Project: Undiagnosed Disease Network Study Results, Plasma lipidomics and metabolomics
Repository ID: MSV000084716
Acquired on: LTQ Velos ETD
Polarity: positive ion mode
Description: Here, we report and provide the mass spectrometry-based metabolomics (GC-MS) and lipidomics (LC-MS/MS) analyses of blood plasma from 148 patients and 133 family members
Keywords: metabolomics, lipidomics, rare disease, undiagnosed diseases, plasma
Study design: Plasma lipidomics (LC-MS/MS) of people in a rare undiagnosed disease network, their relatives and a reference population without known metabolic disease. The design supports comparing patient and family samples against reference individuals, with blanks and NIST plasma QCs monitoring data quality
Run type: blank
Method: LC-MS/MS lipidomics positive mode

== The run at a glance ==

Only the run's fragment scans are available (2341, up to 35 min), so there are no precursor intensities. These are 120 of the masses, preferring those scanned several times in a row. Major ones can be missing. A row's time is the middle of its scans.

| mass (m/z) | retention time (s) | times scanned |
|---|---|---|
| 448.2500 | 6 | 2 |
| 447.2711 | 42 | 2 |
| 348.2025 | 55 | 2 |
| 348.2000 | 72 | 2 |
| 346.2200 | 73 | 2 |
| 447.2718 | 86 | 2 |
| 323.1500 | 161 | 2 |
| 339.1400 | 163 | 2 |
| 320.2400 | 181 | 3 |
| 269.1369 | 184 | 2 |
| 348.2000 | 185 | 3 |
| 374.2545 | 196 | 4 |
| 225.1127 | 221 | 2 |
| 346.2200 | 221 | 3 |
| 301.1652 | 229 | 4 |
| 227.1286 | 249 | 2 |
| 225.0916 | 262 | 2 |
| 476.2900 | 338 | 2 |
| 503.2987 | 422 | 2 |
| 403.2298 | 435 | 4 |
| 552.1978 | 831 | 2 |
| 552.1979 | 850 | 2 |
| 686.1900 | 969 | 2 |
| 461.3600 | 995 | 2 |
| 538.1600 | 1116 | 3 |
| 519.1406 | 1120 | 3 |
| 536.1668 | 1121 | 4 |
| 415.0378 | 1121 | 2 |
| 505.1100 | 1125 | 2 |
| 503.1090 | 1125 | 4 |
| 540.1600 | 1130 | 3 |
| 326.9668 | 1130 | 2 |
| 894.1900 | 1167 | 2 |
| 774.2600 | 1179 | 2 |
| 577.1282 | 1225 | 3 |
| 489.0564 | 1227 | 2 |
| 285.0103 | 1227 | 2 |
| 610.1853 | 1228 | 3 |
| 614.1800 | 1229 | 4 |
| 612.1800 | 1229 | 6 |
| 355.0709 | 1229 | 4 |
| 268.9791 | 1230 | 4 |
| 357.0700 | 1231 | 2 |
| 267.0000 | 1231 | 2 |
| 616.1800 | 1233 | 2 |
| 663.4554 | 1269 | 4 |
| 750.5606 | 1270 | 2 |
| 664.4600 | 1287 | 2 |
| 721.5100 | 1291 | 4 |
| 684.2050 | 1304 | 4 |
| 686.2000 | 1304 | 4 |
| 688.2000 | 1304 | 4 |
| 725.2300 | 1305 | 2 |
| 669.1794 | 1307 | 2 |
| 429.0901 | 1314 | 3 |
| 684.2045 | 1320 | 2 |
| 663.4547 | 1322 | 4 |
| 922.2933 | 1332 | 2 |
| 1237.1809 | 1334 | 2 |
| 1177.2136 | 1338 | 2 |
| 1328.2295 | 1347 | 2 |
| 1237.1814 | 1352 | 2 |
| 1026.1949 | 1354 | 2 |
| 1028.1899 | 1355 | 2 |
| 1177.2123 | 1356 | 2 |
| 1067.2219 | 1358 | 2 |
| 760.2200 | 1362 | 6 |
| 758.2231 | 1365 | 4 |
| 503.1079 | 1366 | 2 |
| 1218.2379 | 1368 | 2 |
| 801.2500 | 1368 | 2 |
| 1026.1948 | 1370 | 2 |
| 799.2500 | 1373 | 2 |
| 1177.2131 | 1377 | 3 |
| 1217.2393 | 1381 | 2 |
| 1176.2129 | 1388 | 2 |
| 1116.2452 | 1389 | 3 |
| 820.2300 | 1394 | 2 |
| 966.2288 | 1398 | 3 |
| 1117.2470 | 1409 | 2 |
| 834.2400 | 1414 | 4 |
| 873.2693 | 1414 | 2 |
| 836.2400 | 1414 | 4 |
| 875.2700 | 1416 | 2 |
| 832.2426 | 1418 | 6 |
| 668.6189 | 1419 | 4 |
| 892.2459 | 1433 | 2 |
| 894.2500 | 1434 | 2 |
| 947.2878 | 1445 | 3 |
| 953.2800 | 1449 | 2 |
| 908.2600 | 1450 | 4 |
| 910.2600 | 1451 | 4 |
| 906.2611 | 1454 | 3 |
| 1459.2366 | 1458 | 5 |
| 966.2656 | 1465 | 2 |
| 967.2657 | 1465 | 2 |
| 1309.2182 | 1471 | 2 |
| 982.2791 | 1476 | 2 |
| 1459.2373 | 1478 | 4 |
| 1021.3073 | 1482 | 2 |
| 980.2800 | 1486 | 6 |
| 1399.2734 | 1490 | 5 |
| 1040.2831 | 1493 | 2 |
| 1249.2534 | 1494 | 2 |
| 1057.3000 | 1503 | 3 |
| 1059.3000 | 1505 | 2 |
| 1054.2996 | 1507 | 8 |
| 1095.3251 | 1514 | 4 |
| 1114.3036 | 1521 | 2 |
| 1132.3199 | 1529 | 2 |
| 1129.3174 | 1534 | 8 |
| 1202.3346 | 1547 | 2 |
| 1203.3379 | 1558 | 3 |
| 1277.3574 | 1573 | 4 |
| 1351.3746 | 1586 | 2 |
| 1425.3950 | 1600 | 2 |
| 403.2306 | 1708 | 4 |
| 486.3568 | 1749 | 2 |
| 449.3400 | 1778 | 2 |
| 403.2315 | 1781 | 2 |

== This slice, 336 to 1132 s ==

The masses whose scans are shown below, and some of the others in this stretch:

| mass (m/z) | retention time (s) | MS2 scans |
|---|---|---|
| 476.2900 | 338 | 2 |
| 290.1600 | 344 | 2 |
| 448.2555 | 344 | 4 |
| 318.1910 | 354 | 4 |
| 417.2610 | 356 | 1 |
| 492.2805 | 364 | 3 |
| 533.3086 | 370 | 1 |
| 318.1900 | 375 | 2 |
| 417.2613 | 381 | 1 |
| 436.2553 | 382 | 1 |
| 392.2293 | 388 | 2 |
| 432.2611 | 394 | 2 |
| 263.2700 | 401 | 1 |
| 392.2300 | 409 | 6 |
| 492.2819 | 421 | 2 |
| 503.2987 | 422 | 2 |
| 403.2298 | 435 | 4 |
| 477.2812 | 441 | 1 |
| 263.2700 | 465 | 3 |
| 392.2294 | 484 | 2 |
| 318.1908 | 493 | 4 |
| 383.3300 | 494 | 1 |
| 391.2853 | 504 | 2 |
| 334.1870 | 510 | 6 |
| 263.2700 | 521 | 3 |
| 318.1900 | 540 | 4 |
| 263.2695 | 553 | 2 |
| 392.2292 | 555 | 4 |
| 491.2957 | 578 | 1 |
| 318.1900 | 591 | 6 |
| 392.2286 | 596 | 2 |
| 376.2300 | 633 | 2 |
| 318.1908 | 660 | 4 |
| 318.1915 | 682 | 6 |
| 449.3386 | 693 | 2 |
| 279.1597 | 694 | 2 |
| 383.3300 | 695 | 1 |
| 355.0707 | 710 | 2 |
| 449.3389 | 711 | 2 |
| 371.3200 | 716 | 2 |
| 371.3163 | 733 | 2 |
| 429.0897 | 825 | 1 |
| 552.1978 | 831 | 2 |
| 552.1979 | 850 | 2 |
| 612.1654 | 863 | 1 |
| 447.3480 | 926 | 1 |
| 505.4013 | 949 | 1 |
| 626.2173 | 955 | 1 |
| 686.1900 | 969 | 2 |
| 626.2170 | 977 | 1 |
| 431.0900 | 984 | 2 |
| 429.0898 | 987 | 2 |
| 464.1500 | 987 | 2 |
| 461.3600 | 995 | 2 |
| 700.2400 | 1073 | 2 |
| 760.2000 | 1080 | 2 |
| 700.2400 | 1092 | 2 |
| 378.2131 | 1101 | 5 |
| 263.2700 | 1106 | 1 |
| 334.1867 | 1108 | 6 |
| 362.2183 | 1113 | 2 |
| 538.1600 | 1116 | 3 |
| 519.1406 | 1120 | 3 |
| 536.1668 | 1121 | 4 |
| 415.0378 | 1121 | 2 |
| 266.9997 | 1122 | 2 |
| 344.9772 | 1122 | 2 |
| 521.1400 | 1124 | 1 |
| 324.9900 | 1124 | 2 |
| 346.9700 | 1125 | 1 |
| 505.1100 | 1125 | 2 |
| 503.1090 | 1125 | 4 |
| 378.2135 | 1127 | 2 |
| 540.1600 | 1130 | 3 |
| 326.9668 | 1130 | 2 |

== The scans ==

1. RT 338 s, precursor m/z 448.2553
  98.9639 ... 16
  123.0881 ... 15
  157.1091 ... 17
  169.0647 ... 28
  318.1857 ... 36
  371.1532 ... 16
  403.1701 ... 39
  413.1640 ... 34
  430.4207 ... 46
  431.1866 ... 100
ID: No confident match or formula.

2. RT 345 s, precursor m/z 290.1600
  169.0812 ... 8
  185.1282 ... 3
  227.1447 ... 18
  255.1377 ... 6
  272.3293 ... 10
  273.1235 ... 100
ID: Composition C13H24NO6+; not identified further. A better scan would help confirm this. Some main peaks are unassigned, so the spectrum may be mixed.

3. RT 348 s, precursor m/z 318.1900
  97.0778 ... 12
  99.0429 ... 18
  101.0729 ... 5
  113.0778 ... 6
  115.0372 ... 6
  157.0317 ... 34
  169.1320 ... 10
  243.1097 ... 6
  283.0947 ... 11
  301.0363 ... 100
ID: Composition C15H28NO6+; not identified further. A better scan would help confirm this. Some main peaks are unassigned, so the spectrum may be mixed.

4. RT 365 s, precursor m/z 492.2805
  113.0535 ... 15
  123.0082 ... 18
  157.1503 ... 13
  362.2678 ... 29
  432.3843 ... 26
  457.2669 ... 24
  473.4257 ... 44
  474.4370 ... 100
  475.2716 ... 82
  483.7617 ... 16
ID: Composition C23H42NO10+; not identified further. A better scan would help confirm this.

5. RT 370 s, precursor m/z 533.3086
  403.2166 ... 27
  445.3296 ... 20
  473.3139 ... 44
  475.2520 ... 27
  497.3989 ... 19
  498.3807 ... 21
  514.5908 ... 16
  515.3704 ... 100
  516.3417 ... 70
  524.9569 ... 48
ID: Ion formula probably C30H45O8+. A better scan would help confirm this.

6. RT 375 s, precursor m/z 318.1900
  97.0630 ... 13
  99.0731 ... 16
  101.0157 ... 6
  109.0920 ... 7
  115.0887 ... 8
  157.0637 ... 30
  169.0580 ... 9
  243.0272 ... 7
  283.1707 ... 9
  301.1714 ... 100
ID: Composition C15H28NO6+; not identified further. A better scan would help confirm this. Some main peaks are unassigned, so the spectrum may be mixed.

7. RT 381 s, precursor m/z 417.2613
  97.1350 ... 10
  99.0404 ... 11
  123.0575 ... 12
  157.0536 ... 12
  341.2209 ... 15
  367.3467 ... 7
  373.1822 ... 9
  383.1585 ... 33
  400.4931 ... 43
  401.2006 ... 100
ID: Ion formula probably C18H42O8P+. Another ion of the same compound would help confirm this. Some main peaks are unassigned, so the spectrum may be mixed.

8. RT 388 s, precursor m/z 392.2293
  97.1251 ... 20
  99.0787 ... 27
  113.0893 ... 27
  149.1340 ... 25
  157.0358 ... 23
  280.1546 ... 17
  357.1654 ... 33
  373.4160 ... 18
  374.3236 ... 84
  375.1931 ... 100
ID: Ion formula probably C18H34NO8+. A better scan would help confirm this.

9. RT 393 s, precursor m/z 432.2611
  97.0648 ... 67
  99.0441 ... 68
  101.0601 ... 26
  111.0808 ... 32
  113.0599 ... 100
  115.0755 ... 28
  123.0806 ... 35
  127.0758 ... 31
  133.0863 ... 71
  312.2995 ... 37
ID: Candidate ion formulas, none certain: C21H38NO8+, score 0.40.

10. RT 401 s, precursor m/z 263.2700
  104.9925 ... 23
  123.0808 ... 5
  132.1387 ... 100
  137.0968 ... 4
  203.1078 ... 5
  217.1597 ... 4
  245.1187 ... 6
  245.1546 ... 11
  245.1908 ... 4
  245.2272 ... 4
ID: Ion formula probably C14H35N2O2+.
Peak assignments: 132.1387 C7H18NO+

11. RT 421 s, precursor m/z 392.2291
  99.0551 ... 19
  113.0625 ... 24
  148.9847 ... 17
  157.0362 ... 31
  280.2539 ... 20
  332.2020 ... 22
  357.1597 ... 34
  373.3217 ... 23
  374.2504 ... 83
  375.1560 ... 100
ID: Ion formula probably C18H34NO8+. A better scan would help confirm this.

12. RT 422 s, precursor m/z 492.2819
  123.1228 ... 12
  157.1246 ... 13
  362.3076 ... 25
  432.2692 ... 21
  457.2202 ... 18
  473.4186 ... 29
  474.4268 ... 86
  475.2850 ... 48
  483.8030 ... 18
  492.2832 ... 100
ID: Composition C23H42NO10+; not identified further. A better scan would help confirm this.

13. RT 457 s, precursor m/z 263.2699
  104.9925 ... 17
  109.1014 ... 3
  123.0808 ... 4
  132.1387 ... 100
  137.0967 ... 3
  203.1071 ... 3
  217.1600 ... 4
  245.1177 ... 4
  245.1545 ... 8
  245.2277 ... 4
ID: Ion formula probably C14H35N2O2+.
Peak assignments: 132.1387 C7H18NO+

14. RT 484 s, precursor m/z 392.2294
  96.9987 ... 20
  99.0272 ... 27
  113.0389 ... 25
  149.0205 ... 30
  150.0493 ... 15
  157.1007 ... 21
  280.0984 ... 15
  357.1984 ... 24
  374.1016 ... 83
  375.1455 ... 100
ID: Ion formula probably C18H34NO8+. A better scan would help confirm this. Some main peaks are unassigned, so the spectrum may be mixed.

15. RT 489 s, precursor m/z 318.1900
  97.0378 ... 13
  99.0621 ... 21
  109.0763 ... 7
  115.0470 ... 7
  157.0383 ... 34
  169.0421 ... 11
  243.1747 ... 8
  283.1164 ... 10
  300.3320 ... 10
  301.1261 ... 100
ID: Composition C15H28NO6+; not identified further. A better scan would help confirm this. Some main peaks are unassigned, so the spectrum may be mixed.

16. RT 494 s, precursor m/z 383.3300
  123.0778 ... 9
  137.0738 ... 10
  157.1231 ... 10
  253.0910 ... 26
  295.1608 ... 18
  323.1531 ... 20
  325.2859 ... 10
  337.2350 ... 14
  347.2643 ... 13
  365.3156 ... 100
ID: Candidate ion formulas, none certain: C22H43N2O3+, score 0.45.

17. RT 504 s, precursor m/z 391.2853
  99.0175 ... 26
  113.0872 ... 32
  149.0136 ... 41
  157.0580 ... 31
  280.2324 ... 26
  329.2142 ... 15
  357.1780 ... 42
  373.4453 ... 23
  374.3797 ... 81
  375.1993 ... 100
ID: Composition C24H39O4+; not identified further. A better scan would help confirm this. Some main peaks are unassigned, so the spectrum may be mixed.

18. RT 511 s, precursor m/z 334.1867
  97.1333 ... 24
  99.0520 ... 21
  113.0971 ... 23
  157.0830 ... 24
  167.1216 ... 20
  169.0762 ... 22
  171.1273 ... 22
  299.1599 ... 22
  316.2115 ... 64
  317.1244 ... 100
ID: Fragments with one fitting formula: 113.0971 C7H13O+.

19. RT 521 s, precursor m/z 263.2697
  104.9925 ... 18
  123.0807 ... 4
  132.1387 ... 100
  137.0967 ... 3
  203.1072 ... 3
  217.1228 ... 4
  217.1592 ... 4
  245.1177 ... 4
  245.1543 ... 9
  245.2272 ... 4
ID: Ion formula probably C14H35N2O2+.
Peak assignments: 132.1387 C7H18NO+

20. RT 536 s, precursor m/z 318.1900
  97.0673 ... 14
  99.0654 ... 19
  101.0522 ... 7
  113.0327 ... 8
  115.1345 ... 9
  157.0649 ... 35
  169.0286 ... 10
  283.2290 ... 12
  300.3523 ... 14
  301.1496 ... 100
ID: Composition C15H28NO6+; not identified further. A better scan would help confirm this.

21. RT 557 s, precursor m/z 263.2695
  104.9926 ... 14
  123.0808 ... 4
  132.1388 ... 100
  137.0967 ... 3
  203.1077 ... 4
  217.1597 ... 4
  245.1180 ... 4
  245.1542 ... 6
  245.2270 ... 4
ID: Ion formula probably C14H35N2O2+.
Peak assignments: 132.1388 C7H18NO+

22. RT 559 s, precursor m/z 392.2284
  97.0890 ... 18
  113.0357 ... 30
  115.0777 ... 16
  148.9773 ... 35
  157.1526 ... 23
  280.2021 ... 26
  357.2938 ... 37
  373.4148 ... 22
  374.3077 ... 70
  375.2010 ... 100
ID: Ion formula probably C18H34NO8+. A better scan would help confirm this.

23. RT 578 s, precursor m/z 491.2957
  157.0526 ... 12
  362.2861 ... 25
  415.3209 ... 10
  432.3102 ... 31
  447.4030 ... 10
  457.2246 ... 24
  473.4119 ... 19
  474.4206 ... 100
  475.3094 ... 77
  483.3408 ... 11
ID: No annotation.

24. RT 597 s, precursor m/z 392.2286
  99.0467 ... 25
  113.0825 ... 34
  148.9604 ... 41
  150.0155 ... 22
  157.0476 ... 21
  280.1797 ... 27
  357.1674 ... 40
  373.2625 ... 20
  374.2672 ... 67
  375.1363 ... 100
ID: Not annotated.

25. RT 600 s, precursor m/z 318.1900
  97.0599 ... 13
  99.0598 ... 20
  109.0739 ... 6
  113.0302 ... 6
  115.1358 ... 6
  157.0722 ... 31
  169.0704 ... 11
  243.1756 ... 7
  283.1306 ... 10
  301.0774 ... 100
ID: Composition C15H28NO6+; not identified further. A better scan would help confirm this. Some main peaks are unassigned, so the spectrum may be mixed.

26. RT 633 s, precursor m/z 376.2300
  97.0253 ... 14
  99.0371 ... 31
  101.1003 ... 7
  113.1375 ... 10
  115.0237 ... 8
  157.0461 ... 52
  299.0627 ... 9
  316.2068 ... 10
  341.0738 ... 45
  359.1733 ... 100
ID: Neutral losses: C2H4O2 to 316.2068.

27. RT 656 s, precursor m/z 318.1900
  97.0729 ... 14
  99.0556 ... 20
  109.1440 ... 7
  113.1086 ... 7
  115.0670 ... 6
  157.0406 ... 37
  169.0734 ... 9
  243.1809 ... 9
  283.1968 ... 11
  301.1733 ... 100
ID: Composition C15H28NO6+; not identified further. A better scan would help confirm this. Some main peaks are unassigned, so the spectrum may be mixed.

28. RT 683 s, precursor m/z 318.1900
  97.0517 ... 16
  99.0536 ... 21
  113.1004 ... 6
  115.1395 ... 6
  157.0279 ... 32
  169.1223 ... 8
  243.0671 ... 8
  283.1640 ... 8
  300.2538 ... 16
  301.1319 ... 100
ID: Composition C15H28NO6+; not identified further. A better scan would help confirm this. Some main peaks are unassigned, so the spectrum may be mixed.

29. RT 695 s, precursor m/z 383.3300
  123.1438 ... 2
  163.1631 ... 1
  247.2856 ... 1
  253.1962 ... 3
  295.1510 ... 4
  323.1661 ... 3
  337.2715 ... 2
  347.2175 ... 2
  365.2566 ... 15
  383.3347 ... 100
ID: Ion formula probably C27H43O+. A better scan would help confirm this.

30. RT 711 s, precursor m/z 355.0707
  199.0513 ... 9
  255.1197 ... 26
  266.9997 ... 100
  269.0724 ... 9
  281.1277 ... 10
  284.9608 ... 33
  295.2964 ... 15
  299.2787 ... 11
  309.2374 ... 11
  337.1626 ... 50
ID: Reads as siloxane background ion. A better scan would help confirm this.

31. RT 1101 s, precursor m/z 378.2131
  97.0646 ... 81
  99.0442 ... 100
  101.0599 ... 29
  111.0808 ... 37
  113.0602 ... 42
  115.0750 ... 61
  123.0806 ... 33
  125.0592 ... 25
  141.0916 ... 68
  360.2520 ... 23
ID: Ion formula probably C17H32NO8+. The call may need more than this one scan.
Peak assignments: 97.0646 C6H9O+; 99.0442 C5H7O2+; 101.0599 C5H9O2+; 111.0808 C7H11O+; 113.0602 C6H9O2+; 115.0750 C6H11O2+; 123.0806 C8H11O+; 125.0592 C7H9O2+; 141.0916 C8H13O2+

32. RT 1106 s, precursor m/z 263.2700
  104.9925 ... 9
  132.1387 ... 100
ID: Ion formula probably C14H35N2O2+.
Peak assignments: 132.1387 C7H18NO+

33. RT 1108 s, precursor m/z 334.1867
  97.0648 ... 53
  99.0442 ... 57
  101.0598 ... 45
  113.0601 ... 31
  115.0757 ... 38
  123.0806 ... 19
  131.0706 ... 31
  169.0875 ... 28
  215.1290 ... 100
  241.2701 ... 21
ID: Ion formula probably C15H28NO7+. The call may need more than this one scan.
Peak assignments: 97.0648 C6H9O+; 99.0442 C5H7O2+; 101.0598 C5H9O2+; 113.0601 C6H9O2+; 115.0757 C6H11O2+; 123.0806 C8H11O+; 131.0706 C6H11O3+; 169.0875 C9H13O3+; 215.1290 C11H19O4+

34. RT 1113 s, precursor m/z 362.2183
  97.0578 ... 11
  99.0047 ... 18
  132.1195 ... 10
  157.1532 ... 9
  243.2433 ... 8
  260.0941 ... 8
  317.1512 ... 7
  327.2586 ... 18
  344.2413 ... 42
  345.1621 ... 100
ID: Composition C17H32NO7+; not identified further. A better scan would help confirm this.

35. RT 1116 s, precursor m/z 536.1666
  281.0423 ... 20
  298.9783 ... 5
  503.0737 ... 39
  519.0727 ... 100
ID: Reads as siloxane background ion. A better scan would help confirm this.

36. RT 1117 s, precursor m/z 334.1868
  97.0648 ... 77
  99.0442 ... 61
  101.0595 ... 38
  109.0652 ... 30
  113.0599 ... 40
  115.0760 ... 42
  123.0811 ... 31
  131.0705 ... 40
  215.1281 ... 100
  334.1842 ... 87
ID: Ion formula probably C15H28NO7+. The call may need more than this one scan.
Peak assignments: 97.0648 C6H9O+; 99.0442 C5H7O2+; 101.0595 C5H9O2+; 109.0652 C7H9O+; 113.0599 C6H9O2+; 115.0760 C6H11O2+; 123.0811 C8H11O+; 131.0705 C6H11O3+; 215.1281 C11H19O4+; 334.1842 C15H28NO7+ precursor

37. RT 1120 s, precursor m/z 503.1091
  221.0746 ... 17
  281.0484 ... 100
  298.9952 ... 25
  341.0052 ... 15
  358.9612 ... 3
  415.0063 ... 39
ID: Reads as inorganic or metal-containing ion. A better scan would help confirm this.

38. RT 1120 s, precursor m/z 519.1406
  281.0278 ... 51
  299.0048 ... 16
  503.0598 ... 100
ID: Reads as siloxane background ion. A better scan would help confirm this.

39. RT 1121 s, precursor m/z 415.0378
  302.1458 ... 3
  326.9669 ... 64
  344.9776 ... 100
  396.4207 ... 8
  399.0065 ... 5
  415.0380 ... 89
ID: Reads as inorganic or metal-containing ion.

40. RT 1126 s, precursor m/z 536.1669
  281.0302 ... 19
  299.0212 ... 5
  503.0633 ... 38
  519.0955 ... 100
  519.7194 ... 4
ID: Reads as siloxane background ion. A better scan would help confirm this.

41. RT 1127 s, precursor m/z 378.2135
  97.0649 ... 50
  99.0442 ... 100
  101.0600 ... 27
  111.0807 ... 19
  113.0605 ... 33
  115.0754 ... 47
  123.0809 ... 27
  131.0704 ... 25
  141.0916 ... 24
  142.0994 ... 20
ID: Ion formula probably C17H32NO8+. The call may need more than this one scan.
Peak assignments: 97.0649 C6H9O+; 99.0442 C5H7O2+; 101.0600 C5H9O2+; 111.0807 C7H11O+; 113.0605 C6H9O2+; 115.0754 C6H11O2+; 123.0809 C8H11O+; 131.0704 C6H11O3+; 141.0916 C8H13O2+

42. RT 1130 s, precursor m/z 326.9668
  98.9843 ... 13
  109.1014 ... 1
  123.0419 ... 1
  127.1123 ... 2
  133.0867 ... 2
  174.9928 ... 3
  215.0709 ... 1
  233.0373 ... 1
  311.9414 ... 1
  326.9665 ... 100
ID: Fragments with one fitting formula: 109.1014 C8H13+.

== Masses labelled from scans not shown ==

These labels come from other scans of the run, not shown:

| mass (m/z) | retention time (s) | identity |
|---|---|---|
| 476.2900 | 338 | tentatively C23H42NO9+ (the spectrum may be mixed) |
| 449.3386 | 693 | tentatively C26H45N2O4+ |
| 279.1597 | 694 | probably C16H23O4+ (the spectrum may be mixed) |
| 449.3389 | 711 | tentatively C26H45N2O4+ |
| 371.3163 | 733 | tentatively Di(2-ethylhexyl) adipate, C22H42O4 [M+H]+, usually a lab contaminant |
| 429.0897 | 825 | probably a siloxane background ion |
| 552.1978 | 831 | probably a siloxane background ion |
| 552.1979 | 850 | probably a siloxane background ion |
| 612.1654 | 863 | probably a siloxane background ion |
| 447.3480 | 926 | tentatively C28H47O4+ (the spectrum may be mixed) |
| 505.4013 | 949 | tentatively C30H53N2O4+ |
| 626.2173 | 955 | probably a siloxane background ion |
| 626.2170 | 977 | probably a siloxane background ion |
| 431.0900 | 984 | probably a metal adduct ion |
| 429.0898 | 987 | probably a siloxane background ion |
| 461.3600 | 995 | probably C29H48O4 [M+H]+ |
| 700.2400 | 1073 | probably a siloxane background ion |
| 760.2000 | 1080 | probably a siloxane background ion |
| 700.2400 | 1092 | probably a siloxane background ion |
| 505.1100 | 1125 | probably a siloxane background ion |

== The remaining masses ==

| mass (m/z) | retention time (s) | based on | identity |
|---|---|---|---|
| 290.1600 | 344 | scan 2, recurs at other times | probably C13H24NO6+ (the spectrum may be mixed) (perhaps background, or a peak's tail) |
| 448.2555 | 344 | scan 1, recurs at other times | no label (perhaps background, or a peak's tail) |
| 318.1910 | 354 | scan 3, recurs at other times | probably C15H28NO6+ (the spectrum may be mixed) (perhaps background, or a peak's tail) |
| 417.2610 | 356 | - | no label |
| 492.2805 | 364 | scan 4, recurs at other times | probably C23H42NO10+ (perhaps background, or a peak's tail) |
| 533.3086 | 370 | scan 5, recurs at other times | tentatively C30H45O8+ (perhaps background, or a peak's tail) |
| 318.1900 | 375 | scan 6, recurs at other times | probably C15H28NO6+ (the spectrum may be mixed) (perhaps background, or a peak's tail) |
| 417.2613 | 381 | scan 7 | tentatively C18H42O8P+ (the spectrum may be mixed) |
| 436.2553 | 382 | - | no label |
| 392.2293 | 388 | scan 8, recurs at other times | tentatively C18H34NO8+ (perhaps background, or a peak's tail) |
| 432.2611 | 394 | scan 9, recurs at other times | no label (perhaps background, or a peak's tail) |
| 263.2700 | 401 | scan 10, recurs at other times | tentatively C14H35N2O2+ (perhaps background, or a peak's tail) |
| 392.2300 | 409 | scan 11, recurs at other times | tentatively C18H34NO8+ (perhaps background, or a peak's tail) |
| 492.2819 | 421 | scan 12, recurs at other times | probably C23H42NO10+ (perhaps background, or a peak's tail) |
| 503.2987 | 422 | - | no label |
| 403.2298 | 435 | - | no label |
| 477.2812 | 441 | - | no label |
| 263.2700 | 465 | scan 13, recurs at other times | tentatively C14H35N2O2+ (perhaps background, or a peak's tail) |
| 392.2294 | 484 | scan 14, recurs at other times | tentatively C18H34NO8+ (the spectrum may be mixed) (perhaps background, or a peak's tail) |
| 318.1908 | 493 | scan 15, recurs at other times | probably C15H28NO6+ (the spectrum may be mixed) (perhaps background, or a peak's tail) |
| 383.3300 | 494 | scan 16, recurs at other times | no label (perhaps background, or a peak's tail) |
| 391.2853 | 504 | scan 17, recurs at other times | probably C24H39O4+ (the spectrum may be mixed) (perhaps background, or a peak's tail) |
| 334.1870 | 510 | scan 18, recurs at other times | no label (perhaps background, or a peak's tail) |
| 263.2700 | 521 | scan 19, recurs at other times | tentatively C14H35N2O2+ (perhaps background, or a peak's tail) |
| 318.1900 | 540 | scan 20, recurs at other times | probably C15H28NO6+ (perhaps background, or a peak's tail) |
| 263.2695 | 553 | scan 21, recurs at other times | tentatively C14H35N2O2+ (perhaps background, or a peak's tail) |
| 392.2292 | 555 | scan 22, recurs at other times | tentatively C18H34NO8+ (perhaps background, or a peak's tail) |
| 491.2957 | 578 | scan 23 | no label |
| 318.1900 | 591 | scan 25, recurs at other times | probably C15H28NO6+ (the spectrum may be mixed) (perhaps background, or a peak's tail) |
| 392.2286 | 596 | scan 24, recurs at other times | no label (perhaps background, or a peak's tail) |
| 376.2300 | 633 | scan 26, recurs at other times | no label (perhaps background, or a peak's tail) |
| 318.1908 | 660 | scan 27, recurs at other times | probably C15H28NO6+ (the spectrum may be mixed) (perhaps background, or a peak's tail) |
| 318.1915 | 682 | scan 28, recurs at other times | probably C15H28NO6+ (the spectrum may be mixed) (perhaps background, or a peak's tail) |
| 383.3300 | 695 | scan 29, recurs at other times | tentatively C27H43O+ (perhaps background, or a peak's tail) |
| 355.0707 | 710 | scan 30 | probably a siloxane background ion |
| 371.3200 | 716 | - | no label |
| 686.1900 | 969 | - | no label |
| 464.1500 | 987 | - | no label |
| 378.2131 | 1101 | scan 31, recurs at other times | tentatively C17H32NO8+ (perhaps background, or a peak's tail) |
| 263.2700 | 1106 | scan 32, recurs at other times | tentatively C14H35N2O2+ (perhaps background, or a peak's tail) |
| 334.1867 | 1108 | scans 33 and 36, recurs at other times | tentatively C15H28NO7+ (perhaps background, or a peak's tail) |
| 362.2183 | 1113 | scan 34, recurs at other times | probably C17H32NO7+ (perhaps background, or a peak's tail) |
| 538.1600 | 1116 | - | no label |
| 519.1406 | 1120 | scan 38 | probably a siloxane background ion |
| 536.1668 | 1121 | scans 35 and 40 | probably a siloxane background ion |
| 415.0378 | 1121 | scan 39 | probably an inorganic or metal-containing ion |
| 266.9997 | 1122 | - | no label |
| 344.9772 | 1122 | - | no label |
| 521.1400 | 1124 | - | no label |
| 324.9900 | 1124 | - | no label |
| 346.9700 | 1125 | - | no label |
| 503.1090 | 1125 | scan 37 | probably an inorganic or metal-containing ion |
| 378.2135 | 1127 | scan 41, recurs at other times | tentatively C17H32NO8+ (perhaps background, or a peak's tail) |
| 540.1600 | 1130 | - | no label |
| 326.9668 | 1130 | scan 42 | no label |